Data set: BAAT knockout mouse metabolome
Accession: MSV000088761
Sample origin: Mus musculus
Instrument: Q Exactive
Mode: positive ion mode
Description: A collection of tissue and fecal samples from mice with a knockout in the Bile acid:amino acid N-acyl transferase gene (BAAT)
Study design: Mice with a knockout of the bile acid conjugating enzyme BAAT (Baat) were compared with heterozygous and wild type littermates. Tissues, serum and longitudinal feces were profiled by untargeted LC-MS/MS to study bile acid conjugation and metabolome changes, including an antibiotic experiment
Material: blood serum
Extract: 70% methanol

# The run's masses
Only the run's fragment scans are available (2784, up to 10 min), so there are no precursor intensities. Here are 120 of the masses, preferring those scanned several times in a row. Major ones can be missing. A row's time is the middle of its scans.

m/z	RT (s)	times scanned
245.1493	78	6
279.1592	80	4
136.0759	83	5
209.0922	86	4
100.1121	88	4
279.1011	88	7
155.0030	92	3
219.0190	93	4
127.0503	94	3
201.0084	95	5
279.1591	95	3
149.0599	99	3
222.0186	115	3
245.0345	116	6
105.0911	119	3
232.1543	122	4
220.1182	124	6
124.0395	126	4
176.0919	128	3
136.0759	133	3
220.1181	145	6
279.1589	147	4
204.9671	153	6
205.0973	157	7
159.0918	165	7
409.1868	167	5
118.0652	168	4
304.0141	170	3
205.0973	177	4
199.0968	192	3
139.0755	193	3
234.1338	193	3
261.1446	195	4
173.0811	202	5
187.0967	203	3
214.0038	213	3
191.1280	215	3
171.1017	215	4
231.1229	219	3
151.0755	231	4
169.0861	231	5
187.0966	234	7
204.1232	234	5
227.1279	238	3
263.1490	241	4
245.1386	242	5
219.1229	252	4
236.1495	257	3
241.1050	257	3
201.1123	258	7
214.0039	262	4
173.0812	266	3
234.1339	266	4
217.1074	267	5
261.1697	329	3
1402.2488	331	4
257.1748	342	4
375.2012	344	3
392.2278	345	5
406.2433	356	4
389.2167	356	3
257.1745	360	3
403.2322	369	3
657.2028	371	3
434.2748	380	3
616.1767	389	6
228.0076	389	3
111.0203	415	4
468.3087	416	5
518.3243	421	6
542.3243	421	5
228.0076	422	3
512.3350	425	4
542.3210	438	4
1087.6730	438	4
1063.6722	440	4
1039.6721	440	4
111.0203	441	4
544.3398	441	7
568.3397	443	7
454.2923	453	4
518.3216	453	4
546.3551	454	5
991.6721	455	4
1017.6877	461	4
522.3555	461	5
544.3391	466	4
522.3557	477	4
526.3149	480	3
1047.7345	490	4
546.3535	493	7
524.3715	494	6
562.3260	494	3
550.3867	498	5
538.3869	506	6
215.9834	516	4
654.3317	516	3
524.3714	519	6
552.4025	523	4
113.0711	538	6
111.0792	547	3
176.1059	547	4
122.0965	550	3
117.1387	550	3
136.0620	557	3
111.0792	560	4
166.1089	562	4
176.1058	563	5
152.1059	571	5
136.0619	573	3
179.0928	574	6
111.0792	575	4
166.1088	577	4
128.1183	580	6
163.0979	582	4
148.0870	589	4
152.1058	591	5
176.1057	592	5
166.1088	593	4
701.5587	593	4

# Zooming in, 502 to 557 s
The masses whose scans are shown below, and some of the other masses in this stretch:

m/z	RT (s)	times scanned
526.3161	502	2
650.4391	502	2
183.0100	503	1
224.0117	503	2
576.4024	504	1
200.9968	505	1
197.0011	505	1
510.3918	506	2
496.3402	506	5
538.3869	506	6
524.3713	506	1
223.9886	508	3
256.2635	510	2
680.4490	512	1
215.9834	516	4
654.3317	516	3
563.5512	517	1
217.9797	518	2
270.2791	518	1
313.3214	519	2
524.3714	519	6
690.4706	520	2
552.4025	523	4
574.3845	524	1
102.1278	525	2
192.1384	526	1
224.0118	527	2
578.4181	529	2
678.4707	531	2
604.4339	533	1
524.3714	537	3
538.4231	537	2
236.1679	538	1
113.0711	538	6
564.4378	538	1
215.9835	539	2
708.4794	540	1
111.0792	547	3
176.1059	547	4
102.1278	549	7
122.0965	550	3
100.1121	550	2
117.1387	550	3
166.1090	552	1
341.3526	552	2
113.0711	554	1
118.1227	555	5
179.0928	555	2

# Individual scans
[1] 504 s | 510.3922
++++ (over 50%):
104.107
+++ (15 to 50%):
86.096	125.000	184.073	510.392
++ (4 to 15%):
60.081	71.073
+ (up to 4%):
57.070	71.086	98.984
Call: C26H57NO6P+; most likely C26H56NO6P as [M+H]+. No structure assigned. Estimated probability 0.91. Class: Glycerophospholipids.
Fragment ions:
m/z 60.081 C3H10N+
m/z 86.096 C5H12N+
m/z 104.107 C5H14NO+
m/z 125.000 C2H6O4P+
m/z 184.073 C5H15NO4P+
m/z 510.392 precursor

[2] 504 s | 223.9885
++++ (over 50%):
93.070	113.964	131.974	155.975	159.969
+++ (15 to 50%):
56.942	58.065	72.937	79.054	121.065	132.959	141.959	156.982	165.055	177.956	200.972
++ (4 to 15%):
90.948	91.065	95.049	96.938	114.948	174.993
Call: Reads as inorganic or metal-containing ion. Estimated probability 0.80.

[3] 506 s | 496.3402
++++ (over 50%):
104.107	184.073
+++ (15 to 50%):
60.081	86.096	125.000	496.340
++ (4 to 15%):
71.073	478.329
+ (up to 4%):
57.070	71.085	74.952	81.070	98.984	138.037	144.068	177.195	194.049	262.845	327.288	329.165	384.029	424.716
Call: [M+H]+ of LPC 16:0, C24H50NO7P (rule-based lipid annotation).
Fragment ions:
m/z 60.081 C3H10N+
m/z 86.096 C5H12N+
m/z 104.107 C5H14NO+
m/z 125.000 C2H6O4P+
m/z 184.073 C5H15NO4P+
m/z 478.329 C24H49NO6P+ loss of H2O
m/z 496.340 precursor

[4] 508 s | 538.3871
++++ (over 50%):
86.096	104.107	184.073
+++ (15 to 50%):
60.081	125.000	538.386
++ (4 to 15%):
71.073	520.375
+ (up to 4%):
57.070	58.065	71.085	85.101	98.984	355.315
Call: LPC 19:0, C27H56NO7P, [M+H]+; lysophosphatidylcholine by its class-specific fragments.
Fragment ions:
m/z 60.081 C3H10N+
m/z 86.096 C5H12N+
m/z 104.107 C5H14NO+
m/z 125.000 C2H6O4P+
m/z 184.073 C5H15NO4P+
m/z 520.375 C27H55NO6P+ loss of H2O
m/z 538.386 precursor

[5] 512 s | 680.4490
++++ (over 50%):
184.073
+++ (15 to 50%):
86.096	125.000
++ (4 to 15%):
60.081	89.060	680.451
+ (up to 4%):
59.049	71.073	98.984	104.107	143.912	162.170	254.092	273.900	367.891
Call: The ion is C34H67NO10P+. Estimated probability 0.99. Class: Glycerophospholipids.
Fragment ions:
m/z 60.081 C3H10N+
m/z 86.096 C5H12N+
m/z 125.000 C2H6O4P+
m/z 184.073 C5H15NO4P+
m/z 680.451 precursor

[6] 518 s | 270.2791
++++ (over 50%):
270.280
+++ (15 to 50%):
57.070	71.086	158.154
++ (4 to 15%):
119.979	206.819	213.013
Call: C17H36NO+; most likely C17H35NO as [M+H]+. No structure assigned. Estimated probability 0.95.
Ranked candidates for C17H35NO [M+H]+:
N,N-bis(2-ethylhexyl)formamide, CCCCC(CC)CN(C=O)CC(CC)CCCC, p=0.28
N,N-dioctylformamide, CCCCCCCCN(C=O)CCCCCCCC, p=0.06
N-octylnonanamide, CCCCCCCCNC(=O)CCCCCCCC, p=0.04
not listed, p=0.62
Fragment ions:
m/z 57.070 C4H9+
m/z 71.086 C5H11+
m/z 158.154 C9H20NO+
m/z 270.280 precursor

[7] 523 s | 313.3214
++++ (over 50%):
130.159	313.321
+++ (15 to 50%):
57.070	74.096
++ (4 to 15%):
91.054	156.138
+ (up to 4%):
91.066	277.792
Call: C19H41N2O+; most likely C19H40N2O as [M+H]+. No structure assigned. Estimated probability 0.99. Class: Organic carbonic acids and derivatives.
Ranked candidates for C19H40N2O [M+H]+:
1,1-dibutyl-3-decylurea, CCCCCCCCCCNC(=O)N(CCCC)CCCC, p=0.28
not listed, p=0.72
Fragment ions:
m/z 57.070 C4H9+
m/z 74.096 C4H12N+
m/z 91.054 C7H7+
m/z 130.159 C8H20N+
m/z 156.138 C9H18NO+
m/z 313.321 precursor

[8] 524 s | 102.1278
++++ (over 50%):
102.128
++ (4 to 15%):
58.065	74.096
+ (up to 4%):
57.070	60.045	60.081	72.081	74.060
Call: The ion is C6H16N+. Estimated probability 1.00. Class: Organonitrogen compounds.
Fragment ions:
m/z 57.070 C4H9+ loss of C2H7N
m/z 58.065 C3H8N+ loss of C3H8
m/z 60.081 C3H10N+ loss of C3H6
m/z 72.081 C4H10N+ loss of C2H6
m/z 74.096 C4H12N+ loss of C2H4
m/z 102.128 precursor

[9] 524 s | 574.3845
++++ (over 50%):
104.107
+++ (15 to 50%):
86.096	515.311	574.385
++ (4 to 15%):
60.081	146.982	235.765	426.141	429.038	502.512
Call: C28H58NNaO7P+; most likely C28H58NO7P as [M+Na]+. No structure assigned. Estimated probability 0.98. Class: Glycerophospholipids.
Fragment ions:
m/z 60.081 C3H10N+
m/z 86.096 C5H12N+
m/z 104.107 C5H14NO+
m/z 146.982 C2H5NaO4P+
m/z 515.311 C25H49NaO7P+ loss of C3H9N
m/z 574.385 precursor

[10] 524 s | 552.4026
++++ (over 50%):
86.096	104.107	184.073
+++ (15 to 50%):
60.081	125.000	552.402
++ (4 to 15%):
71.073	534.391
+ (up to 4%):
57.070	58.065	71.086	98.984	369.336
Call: Appears at about the same time as scan 9, and the two masses fit one molecule, C28H58NO7P, as [M+Na]+ there and [M+H]+ here. Fragments are those of a lysophosphatidylcholine. Mass fits LPC 20:0, C28H58NO7P, as [M+H]+.
Fragment ions:
m/z 60.081 C3H10N+
m/z 86.096 C5H12N+
m/z 104.107 C5H14NO+
m/z 125.000 C2H6O4P+
m/z 184.073 C5H15NO4P+
m/z 534.391 C28H57NO6P+ loss of H2O
m/z 552.402 precursor

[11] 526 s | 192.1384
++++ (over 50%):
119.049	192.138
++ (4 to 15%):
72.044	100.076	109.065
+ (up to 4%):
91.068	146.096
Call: The ion is C12H18NO+. Estimated probability 1.00. Class: Benzene and substituted derivatives.
Fragment ions:
m/z 72.044 C3H6NO+
m/z 100.076 C5H10NO+ loss of C7H8
m/z 109.065 C7H9O+ loss of C5H9N
m/z 119.049 C8H7O+ loss of C4H11N
m/z 192.138 precursor

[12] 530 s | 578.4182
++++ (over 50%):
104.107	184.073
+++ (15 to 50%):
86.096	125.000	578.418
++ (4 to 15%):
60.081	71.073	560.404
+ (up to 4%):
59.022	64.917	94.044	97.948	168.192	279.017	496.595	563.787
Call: [M+H]+ of LPC 22:1, C30H60NO7P (rule-based lipid annotation).
Fragment ions:
m/z 60.081 C3H10N+
m/z 86.096 C5H12N+
m/z 104.107 C5H14NO+
m/z 125.000 C2H6O4P+
m/z 184.073 C5H15NO4P+
m/z 578.418 precursor

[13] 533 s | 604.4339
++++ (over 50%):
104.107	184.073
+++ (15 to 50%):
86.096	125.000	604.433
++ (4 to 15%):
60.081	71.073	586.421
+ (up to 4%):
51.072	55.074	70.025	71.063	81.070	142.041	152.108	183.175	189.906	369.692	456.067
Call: lysophosphatidylcholine; LPC 24:2; C32H62NO7P; [M+H]+.
Fragment ions:
m/z 60.081 C3H10N+
m/z 86.096 C5H12N+
m/z 104.107 C5H14NO+
m/z 125.000 C2H6O4P+
m/z 184.073 C5H15NO4P+
m/z 604.433 precursor

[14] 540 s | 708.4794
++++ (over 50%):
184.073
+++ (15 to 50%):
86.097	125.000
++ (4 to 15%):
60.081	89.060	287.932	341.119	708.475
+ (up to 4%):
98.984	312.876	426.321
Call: The ion is C36H71NO10P+. Estimated probability 0.97.
Fragment ions:
m/z 60.081 C3H10N+
m/z 86.097 C5H12N+
m/z 125.000 C2H6O4P+
m/z 184.073 C5H15NO4P+
m/z 708.475 precursor

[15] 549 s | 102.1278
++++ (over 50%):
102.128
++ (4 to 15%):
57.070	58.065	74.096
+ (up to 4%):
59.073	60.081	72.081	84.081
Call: The ion is C6H16N+. Estimated probability 1.00.
Fragment ions:
m/z 57.070 C4H9+ loss of C2H7N
m/z 58.065 C3H8N+ loss of C3H8
m/z 60.081 C3H10N+ loss of C3H6
m/z 72.081 C4H10N+ loss of C2H6
m/z 74.096 C4H12N+ loss of C2H4
m/z 102.128 precursor

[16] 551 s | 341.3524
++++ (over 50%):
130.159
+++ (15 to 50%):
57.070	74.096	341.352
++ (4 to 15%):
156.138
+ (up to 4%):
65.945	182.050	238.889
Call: C21H45N2O+; most likely C21H44N2O as [M+H]+. No structure assigned. Estimated probability 0.99. Class: Organic carbonic acids and derivatives.
Ranked candidates for C21H44N2O [M+H]+:
1,1-dibutyl-3-dodecylurea, CCCCCCCCCCCCNC(=O)N(CCCC)CCCC, p=0.48
not listed, p=0.52
Fragment ions:
m/z 57.070 C4H9+
m/z 74.096 C4H12N+
m/z 130.159 C8H20N+
m/z 156.138 C9H18NO+
m/z 341.352 precursor

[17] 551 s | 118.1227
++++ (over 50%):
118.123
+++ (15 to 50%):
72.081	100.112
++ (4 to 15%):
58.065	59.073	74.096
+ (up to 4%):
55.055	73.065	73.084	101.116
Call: C6H16NO+; most likely C6H15NO as [M+H]+. No structure assigned. Estimated probability 0.99.
Ranked candidates for C6H15NO [M+H]+:
N,N-Diethylethanolamine, CCN(CC)CCO, p=0.38
3-(ethylamino)butan-2-ol, CCNC(C)C(C)O, p=0.07
not listed, p=0.55
Fragment ions:
m/z 55.055 C4H7+
m/z 58.065 C3H8N+ loss of C3H8O
m/z 72.081 C4H10N+ loss of C2H6O
m/z 73.065 C4H9O+ loss of C2H7N
m/z 74.096 C4H12N+ loss of C2H4O
m/z 100.112 C6H14N+ loss of H2O
m/z 118.123 precursor

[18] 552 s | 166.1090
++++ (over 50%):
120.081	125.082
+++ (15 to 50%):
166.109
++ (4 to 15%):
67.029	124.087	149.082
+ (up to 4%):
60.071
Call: The ion is C7H12N5+. Estimated probability 1.00.
Fragment ions:
m/z 67.029 C3H3N2+ loss of C4H9N3
m/z 124.087 C6H10N3+ loss of CH2N2
m/z 125.082 C5H9N4+ loss of C2H3N
m/z 149.082 C7H9N4+ loss of NH3
m/z 166.109 precursor

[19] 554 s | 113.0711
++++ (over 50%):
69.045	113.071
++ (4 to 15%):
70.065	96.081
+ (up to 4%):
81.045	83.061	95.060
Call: The ion is C5H9N2O+. Estimated probability 1.00. Class: Azoles.
Fragment ions:
m/z 69.045 C3H5N2+ loss of C2H4O
m/z 70.065 C4H8N+ loss of HNCO
m/z 113.071 precursor

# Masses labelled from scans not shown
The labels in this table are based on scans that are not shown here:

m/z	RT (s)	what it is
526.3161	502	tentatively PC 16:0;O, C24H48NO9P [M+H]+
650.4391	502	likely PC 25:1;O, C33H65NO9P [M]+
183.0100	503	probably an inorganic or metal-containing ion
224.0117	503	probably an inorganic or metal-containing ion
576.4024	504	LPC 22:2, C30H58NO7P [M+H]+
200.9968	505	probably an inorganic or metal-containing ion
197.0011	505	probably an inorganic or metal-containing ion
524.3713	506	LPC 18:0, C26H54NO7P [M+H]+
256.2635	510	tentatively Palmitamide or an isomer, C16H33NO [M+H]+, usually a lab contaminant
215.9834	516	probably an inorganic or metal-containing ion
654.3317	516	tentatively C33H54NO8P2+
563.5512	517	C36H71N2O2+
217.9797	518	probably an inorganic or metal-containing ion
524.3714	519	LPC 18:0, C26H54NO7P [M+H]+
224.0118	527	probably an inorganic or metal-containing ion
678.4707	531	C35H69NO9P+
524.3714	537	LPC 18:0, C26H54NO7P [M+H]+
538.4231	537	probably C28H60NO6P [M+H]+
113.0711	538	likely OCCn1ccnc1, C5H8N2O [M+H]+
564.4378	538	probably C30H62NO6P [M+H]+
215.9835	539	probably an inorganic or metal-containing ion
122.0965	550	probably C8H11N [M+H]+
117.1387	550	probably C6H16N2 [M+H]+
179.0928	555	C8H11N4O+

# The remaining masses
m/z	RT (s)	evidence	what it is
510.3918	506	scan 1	probably C26H56NO6P [M+H]+
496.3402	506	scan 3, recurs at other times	LPC 16:0, C24H50NO7P [M+H]+ (perhaps background, or a peak's tail)
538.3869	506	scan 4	LPC 19:0, C27H56NO7P [M+H]+
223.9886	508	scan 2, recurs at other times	probably an inorganic or metal-containing ion (perhaps background, or a peak's tail)
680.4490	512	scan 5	C34H67NO10P+
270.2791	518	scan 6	probably C17H35NO [M+H]+
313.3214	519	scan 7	probably C19H40N2O [M+H]+
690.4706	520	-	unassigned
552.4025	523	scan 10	LPC 20:0, C28H58NO7P [M+H]+
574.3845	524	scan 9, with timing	probably [M+Na]+ of the molecule that gives 552.4025 (LPC 20:0)
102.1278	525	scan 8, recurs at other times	C6H16N+ (perhaps background, or a peak's tail)
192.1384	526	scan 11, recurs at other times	C12H18NO+ (perhaps background, or a peak's tail)
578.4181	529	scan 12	LPC 22:1, C30H60NO7P [M+H]+
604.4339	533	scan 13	LPC 24:2, C32H62NO7P [M+H]+
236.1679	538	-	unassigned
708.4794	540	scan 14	C36H71NO10P+
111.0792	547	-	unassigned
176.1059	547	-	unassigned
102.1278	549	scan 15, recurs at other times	C6H16N+ (perhaps background, or a peak's tail)
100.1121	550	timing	probably [M+H-NH3]+ of the molecule that gives 117.1387 (C6H16N2)
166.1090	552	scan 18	C7H12N5+
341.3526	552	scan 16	probably C21H44N2O [M+H]+
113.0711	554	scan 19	C5H9N2O+
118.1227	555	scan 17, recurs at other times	probably C6H15NO [M+H]+ (perhaps background, or a peak's tail)

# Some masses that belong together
- At 523 s, 2 masses probably come from one molecule, LPC 20:0 (C28H58NO7P): 552.4025 [M+H]+ and 574.3845 [M+Na]+.
- At 550 s, 2 masses probably come from one molecule, C6H16N2: 117.1387 [M+H]+ and 100.1121 [M+H-NH3]+.